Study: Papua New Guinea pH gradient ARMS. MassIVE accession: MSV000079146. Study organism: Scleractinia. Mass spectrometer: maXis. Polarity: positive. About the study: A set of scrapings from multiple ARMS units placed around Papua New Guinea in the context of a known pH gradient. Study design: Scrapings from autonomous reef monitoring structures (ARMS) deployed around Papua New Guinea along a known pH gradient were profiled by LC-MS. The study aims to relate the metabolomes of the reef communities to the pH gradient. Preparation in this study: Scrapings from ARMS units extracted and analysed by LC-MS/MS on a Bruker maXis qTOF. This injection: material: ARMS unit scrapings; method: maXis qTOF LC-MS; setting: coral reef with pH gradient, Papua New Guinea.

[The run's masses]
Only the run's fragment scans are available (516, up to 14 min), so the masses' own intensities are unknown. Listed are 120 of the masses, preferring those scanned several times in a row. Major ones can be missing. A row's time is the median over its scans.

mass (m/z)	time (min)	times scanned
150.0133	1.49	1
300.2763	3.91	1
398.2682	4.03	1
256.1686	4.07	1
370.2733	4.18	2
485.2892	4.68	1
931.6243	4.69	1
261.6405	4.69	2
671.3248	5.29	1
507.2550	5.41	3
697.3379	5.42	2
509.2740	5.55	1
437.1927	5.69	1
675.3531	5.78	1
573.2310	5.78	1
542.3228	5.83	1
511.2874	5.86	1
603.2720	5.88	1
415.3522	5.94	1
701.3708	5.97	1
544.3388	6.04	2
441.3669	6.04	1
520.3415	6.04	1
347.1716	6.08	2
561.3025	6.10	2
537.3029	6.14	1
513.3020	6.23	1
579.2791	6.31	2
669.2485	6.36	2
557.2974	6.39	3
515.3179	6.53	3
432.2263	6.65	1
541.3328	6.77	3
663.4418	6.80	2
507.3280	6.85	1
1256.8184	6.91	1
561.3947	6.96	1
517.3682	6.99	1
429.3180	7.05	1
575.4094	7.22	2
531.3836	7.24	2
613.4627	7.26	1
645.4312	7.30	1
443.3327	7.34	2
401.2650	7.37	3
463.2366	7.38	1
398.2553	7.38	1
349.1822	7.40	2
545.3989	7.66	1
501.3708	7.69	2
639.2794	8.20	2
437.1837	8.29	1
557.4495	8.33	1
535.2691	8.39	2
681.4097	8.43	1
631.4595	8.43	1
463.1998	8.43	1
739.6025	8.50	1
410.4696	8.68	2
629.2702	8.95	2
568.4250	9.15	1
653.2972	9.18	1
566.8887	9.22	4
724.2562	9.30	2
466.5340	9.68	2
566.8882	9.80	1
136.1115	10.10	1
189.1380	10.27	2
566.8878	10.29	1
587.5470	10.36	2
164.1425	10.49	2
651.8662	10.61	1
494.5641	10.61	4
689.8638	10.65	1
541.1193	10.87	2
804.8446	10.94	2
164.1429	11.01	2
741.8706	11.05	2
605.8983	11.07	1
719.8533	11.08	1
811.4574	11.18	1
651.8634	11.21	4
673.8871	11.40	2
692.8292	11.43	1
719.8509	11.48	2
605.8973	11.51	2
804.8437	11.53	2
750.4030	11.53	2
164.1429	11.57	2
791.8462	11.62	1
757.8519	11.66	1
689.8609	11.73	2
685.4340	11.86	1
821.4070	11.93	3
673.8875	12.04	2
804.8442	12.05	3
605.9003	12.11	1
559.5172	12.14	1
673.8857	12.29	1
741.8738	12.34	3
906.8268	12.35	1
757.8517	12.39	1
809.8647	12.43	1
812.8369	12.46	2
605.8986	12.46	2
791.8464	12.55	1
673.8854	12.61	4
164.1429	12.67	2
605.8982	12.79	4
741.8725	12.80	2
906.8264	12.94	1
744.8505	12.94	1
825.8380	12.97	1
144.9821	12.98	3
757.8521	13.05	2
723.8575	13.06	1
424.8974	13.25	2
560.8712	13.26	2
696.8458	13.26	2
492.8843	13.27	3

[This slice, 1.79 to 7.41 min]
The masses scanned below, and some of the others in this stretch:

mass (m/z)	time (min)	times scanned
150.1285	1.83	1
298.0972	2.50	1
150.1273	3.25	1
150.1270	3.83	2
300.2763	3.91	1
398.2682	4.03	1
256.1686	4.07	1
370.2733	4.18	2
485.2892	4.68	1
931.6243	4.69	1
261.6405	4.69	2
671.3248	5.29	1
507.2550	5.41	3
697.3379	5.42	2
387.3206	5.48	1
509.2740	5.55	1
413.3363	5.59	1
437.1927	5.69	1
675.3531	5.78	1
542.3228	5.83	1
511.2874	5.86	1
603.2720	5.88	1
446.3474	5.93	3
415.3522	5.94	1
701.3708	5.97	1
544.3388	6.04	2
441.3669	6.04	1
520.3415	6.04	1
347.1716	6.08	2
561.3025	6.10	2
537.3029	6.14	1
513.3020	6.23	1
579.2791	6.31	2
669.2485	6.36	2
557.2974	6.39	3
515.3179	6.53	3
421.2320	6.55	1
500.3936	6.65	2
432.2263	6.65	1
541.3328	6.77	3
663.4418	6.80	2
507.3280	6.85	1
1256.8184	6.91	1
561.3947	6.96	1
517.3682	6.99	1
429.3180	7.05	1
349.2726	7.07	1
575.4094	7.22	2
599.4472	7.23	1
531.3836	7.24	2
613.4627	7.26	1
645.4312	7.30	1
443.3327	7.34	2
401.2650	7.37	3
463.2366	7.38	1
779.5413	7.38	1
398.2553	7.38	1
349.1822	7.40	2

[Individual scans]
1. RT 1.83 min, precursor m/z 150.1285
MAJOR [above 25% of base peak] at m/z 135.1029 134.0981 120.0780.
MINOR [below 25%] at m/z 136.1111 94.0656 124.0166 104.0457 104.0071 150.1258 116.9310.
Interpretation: Tentative composition C10H16N+. A better scan would help confirm this. (p = 0.86).
Fragment ions:
  150.1258 C10H16N+ (precursor)
  136.1111 C9H14N+ (CH2 lost)
  94.0656 C6H8N+ (C4H8 lost)

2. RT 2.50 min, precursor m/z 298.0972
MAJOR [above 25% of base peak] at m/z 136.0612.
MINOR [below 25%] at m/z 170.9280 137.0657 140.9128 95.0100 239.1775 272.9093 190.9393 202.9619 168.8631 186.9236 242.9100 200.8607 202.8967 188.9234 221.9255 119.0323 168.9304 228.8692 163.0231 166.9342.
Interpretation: Likely formula C11H15N5O3S ([M+H]+, ion C11H16N5O3S+). A better scan would help confirm this. (p = 0.73).
Chance of each structure for C11H15N5O3S [M+H]+:
  CSC1C(O)C(CO)OC1n1cnc2c(N)ncnc21 (0.09)
  5'-methylthioadenosine, CSCC1OC(n2cnc3c(N)ncnc32)C(O)C1O (0.05)
  CSC1C(CO)OC(n2cnc3c(N)ncnc32)C1O (0.03)
  other (0.83)
Fragment ions:
  136.0612 C5H6N5+

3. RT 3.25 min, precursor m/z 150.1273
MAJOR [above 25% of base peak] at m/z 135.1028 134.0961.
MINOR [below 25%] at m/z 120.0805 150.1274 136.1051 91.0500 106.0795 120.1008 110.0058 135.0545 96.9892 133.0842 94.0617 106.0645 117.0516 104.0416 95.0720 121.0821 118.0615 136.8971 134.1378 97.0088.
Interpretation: Tentative composition C10H16N+. A better scan would help confirm this. (p = 0.86).
Fragment ions:
  150.1274 C10H16N+ (precursor)
  134.0961 C9H12N+ (CH4 lost)
  120.0805 C8H10N+ (C2H6 lost)
  106.0645 C7H8N+ (C3H8 lost)

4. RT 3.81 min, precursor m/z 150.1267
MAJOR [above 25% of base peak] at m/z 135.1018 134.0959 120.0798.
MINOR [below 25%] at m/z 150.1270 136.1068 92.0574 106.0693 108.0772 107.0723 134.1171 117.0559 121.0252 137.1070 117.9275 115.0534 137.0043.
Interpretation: The ion is C10H16N+. A better scan would help confirm this. Much of the strong signal is not assigned to this ion.

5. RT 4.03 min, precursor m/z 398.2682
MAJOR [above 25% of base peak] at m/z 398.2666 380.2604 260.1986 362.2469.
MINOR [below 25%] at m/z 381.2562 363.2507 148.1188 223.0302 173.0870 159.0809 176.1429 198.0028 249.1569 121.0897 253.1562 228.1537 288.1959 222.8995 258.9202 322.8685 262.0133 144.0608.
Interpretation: Tentative composition C25H36NO3+. (p = 0.78).
Fragment ions:
  398.2666 C25H36NO3+ (precursor)
  380.2604 C25H34NO2+ (H2O lost)
  362.2469 C25H32NO+ (2 H2O lost)
  288.1959 C18H26NO2+
  260.1986 C17H26NO+
  253.1562 C18H21O+
  176.1429 C12H18N+
  159.0809 C11H11O+

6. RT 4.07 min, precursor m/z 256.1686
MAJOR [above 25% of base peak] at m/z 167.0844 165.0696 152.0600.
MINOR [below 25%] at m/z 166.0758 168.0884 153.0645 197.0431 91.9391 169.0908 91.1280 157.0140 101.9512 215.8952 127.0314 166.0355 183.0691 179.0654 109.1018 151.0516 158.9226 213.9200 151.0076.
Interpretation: Tentative composition C17H22NO+. A better scan would help confirm this. (p = 0.84).
Fragment ions:
  167.0844 C13H11+ (C4H11NO lost)
  109.1018 C8H13+

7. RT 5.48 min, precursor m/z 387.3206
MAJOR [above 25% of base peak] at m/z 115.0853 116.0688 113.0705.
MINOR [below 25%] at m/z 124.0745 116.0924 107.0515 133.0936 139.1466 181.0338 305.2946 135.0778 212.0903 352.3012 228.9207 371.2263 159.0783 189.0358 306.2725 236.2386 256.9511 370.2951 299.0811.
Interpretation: Tentative composition C21H43N2O4+. A better scan would help confirm this. (p = 0.84).
Chance of each structure for C21H42N2O4 [M+H]+:
  CCCCCCCCCCCCCC(O)CC(=O)NCCCC(N)C(=O)O (in silico) (0.08)
  other (0.92)
Fragment ions:
  370.2951 C21H40NO4+ (NH3 lost)
  305.2946 C20H37N2+
  236.2386 C16H30N+
  159.0783 C11H11O+
  139.1466 C10H19+
  135.0778 C4H11N2O3+
  124.0745 C7H10NO+
  116.0688 C5H10NO2+
  115.0853 C5H11N2O+
  113.0705 C5H9N2O+

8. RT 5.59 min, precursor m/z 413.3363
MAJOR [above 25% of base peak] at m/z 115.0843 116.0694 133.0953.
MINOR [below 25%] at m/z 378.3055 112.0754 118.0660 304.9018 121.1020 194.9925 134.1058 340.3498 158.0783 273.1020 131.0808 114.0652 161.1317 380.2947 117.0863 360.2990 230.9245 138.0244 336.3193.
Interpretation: Tentative composition C23H45N2O4+. (p = 0.58).
Chance of each structure for C23H44N2O4 [M+H]+:
  2,5-bis(nonanoylamino)pentanoic acid, CCCCCCCCC(=O)NCCCC(NC(=O)CCCCCCCC)C(=O)O (0.08)
  CCCCCCCC(=O)CCCCCCCCCC(=O)NC(CCCN)C(=O)O (in silico) (0.03)
  other (0.89)
Fragment ions:
  161.1317 C12H17+
  133.0953 C5H13N2O2+
  131.0808 C5H11N2O2+
  121.1020 C9H13+
  118.0660 C8H8N+
  116.0694 C5H10NO2+
  115.0843 C5H11N2O+
  112.0754 C6H10NO+

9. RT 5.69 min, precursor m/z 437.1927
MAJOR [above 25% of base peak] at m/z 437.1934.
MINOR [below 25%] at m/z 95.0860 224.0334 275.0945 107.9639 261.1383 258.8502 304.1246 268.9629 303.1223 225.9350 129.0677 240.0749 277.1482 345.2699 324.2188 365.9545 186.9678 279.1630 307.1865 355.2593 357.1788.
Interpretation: Tentative composition C24H30NaO6+. This ion alone may not settle the call.

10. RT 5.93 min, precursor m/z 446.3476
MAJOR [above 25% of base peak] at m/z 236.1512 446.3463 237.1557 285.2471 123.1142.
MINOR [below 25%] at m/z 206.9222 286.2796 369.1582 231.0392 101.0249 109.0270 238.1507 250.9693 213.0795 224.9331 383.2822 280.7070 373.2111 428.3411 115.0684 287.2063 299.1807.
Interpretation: Tentative composition C24H48NO6+.

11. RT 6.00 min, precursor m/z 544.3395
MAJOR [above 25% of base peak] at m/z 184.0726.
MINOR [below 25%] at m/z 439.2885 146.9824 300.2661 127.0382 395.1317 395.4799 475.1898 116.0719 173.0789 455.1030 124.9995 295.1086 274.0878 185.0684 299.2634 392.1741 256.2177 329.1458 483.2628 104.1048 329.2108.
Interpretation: Tentative composition C28H51NO7P+. (p = 0.58).
Fragment ions:
  300.2661 C21H34N+
  184.0726 C5H15NO4P+
  173.0789 C8H13O4+
  146.9824 C4H4O4P+
  127.0382 C6H7O3+
  124.9995 C2H6O4P+
  116.0719 C5H10NO2+
  104.1048 C5H14NO+

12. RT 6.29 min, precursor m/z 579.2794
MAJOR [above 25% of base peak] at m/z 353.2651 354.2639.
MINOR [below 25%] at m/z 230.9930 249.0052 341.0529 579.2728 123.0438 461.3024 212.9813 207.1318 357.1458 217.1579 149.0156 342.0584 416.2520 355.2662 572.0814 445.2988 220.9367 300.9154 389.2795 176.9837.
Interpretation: Tentatively the lipid SQMG 16:0 (C25H48O11S, [M+Na]+). (p = 0.60).
Fragment ions:
  579.2728 C25H48NaO11S+ (precursor)
  461.3024 C22H46NaO8+
  389.2795 C23H42NaOS+
  123.0438 C7H7O2+

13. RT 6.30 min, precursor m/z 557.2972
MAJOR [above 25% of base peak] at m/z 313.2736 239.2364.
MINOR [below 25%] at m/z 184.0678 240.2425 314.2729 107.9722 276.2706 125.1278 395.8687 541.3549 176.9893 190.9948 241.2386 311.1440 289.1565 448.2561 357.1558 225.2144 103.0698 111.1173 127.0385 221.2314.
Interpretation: Elutes with scan 12, and together they fit one molecule, C25H48O11S, as [M+Na]+ there and [M+H]+ here. Tentatively the lipid SQMG 16:0 (C25H48O11S, [M+H]+). A better scan would help confirm this. (p = 0.59).
Fragment ions:
  357.1558 C14H29O8S+
  313.2736 C19H37O3+
  289.1565 C21H21O+
  239.2364 C16H31O+
  127.0385 C6H7O3+
  111.1173 C8H15+

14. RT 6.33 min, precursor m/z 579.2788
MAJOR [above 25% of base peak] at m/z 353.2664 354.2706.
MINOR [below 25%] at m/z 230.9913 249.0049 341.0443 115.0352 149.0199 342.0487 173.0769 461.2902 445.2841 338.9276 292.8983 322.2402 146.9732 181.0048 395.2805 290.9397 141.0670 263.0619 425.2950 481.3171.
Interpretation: Likely the lipid SQMG 16:0 (C25H48O11S, [M+Na]+). (p = 0.71).
Fragment ions:
  173.0769 C6H14NaO4+
  115.0352 C3H8NaO3+

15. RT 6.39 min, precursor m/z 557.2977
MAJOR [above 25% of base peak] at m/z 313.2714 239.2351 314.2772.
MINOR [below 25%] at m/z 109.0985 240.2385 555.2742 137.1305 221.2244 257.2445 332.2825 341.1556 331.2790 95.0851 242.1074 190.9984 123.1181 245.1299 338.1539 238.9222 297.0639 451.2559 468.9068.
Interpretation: Comes out with scan 14, and the two masses fit one molecule, C25H48O11S, as [M+Na]+ there and [M+H]+ here. Tentatively the lipid SQMG 16:0 (C25H48O11S, [M+H]+). (p = 0.62).
Fragment ions:
  451.2559 C21H39O10+
  313.2714 C19H37O3+
  297.0639 C10H17O8S+
  257.2445 C16H33O2+
  245.1299 C19H17+
  239.2351 C16H31O+
  221.2244 C16H29+
  137.1305 C10H17+
  123.1181 C9H15+
  95.0851 C7H11+

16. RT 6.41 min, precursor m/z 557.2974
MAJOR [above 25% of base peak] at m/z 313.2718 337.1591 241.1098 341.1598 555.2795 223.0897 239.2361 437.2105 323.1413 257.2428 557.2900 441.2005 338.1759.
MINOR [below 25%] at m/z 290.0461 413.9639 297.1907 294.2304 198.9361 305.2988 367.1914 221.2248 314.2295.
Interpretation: Comes out with scan 14, and the two masses fit one molecule, C25H48O11S, as [M+Na]+ there and [M+H]+ here. Tentatively the lipid SQMG 16:0 (C25H48O11S, [M+H]+).

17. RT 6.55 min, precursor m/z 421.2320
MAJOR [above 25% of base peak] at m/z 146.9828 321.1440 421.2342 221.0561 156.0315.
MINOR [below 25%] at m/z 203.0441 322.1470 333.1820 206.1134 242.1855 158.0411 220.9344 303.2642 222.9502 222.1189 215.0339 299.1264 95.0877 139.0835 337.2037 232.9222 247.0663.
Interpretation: [M+Na]+ of C18H39O7P; best candidate, uncertain: Tri(butoxyethyl)phosphate, CCCCOCCOP(=O)(OCCOCCCC)OCCOCCCC. (p = 0.58). Class: Organic phosphoric acids and derivatives.
Chance of each structure for C18H39O7P [M+Na]+:
  Tri(butoxyethyl)phosphate, CCCCOCCOP(=O)(OCCOCCCC)OCCOCCCC (0.63)
  other (0.37)
Fragment ions:
  421.2342 C18H39NaO7P+ (precursor)
  321.1440 C12H27NaO6P+
  299.1264 C11H24O7P+

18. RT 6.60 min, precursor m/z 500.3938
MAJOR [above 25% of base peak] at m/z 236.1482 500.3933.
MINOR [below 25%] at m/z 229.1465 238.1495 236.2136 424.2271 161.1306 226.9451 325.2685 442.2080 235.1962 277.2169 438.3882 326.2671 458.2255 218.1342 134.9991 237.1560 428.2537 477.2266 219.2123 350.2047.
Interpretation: Tentative composition C28H54NO6+. (p = 0.80).
Fragment ions:
  500.3933 C28H54NO6+ (precursor)
  438.3882 C27H52NO3+ (CH2O3 lost)
  326.2671 C19H36NO3+
  236.1482 C10H22NO5+
  219.2123 C16H27+
  161.1306 C12H17+

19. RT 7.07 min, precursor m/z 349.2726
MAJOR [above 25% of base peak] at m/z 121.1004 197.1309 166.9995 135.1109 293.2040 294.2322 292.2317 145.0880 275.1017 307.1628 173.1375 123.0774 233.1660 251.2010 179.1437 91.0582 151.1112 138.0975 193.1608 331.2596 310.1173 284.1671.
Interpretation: Tentative composition C22H37O3+. A better scan would help confirm this.

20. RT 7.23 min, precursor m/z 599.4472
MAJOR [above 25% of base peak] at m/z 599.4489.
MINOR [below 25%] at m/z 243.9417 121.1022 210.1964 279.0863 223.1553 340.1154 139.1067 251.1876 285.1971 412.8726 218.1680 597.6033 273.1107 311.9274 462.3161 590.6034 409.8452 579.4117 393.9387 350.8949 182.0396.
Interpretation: Tentative composition C32H64NaO8+. This ion alone may not settle the call.

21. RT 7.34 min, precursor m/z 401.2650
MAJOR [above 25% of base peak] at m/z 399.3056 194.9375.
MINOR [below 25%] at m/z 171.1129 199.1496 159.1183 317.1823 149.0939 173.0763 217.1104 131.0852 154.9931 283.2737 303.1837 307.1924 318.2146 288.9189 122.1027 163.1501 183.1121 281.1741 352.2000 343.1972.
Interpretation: Tentative composition C23H38NaO4+. This ion alone may not settle the call. Much of the strong signal is not assigned to this ion.

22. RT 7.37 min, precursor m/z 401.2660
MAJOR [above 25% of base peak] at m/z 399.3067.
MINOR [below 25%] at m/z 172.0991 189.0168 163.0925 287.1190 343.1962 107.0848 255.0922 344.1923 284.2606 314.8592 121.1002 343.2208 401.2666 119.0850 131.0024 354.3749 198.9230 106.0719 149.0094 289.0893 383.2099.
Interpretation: Tentative composition C23H38NaO4+. This ion alone may not settle the call. Much of the strong signal is not assigned to this ion.

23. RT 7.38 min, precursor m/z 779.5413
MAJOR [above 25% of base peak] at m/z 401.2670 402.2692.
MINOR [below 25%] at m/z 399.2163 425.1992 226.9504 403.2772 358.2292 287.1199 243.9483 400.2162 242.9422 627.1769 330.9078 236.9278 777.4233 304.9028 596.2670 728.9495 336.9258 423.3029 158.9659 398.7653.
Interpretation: Tentative composition C46H76NaO8+. (p = 0.59).
Fragment ions:
  425.1992 C25H29O6+
  403.2772 C23H40NaO4+

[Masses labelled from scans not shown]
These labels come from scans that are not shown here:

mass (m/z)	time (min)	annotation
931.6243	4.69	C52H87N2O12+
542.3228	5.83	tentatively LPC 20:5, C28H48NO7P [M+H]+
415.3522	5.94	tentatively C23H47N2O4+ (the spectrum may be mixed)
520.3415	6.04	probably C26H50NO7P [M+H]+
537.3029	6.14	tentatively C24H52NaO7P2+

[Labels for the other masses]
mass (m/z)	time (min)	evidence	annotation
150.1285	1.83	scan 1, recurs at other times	tentatively C10H16N+ (perhaps background, or a peak's tail)
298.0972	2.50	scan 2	probably C11H15N5O3S [M+H]+
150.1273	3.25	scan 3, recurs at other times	tentatively C10H16N+ (perhaps background, or a peak's tail)
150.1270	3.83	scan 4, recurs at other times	probably C10H16N+ (the spectrum may be mixed) (perhaps background, or a peak's tail)
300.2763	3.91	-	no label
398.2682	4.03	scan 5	tentatively C25H36NO3+
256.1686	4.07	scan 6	tentatively C17H22NO+
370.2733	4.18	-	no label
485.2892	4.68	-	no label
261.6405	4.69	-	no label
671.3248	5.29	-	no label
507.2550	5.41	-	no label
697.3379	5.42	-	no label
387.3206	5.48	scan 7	tentatively C21H43N2O4+
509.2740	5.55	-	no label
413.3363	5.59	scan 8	tentatively C23H45N2O4+
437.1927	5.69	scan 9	tentatively C24H30NaO6+
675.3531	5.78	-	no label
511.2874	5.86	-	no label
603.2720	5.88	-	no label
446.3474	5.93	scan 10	tentatively C24H48NO6+
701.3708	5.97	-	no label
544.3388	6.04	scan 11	tentatively C28H51NO7P+
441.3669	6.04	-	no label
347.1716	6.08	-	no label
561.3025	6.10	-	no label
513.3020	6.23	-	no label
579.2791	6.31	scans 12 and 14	likely SQMG 16:0, C25H48O11S [M+Na]+
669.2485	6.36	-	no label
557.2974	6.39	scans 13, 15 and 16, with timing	probably [M+H]+ of the molecule that gives 579.2791 (likely SQMG 16:0)
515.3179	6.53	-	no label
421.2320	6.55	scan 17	tentatively Tri(butoxyethyl)phosphate, C18H39O7P [M+Na]+, usually a lab contaminant
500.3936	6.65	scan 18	tentatively C28H54NO6+
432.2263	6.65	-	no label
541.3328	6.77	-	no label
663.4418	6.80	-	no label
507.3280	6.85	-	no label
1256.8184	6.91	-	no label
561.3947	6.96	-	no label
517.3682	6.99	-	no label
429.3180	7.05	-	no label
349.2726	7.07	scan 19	tentatively C22H37O3+
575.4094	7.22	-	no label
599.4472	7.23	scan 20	tentatively C32H64NaO8+
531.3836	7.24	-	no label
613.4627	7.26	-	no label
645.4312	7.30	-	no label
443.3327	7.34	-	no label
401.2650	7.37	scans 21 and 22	tentatively C23H38NaO4+ (the spectrum may be mixed)
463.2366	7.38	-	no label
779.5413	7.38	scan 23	tentatively C46H76NaO8+
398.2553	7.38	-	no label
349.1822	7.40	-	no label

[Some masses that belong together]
- At 6.31 min, 2 masses probably come from one molecule, likely SQMG 16:0 (C25H48O11S): 579.2791 [M+Na]+ and 557.2974 [M+H]+.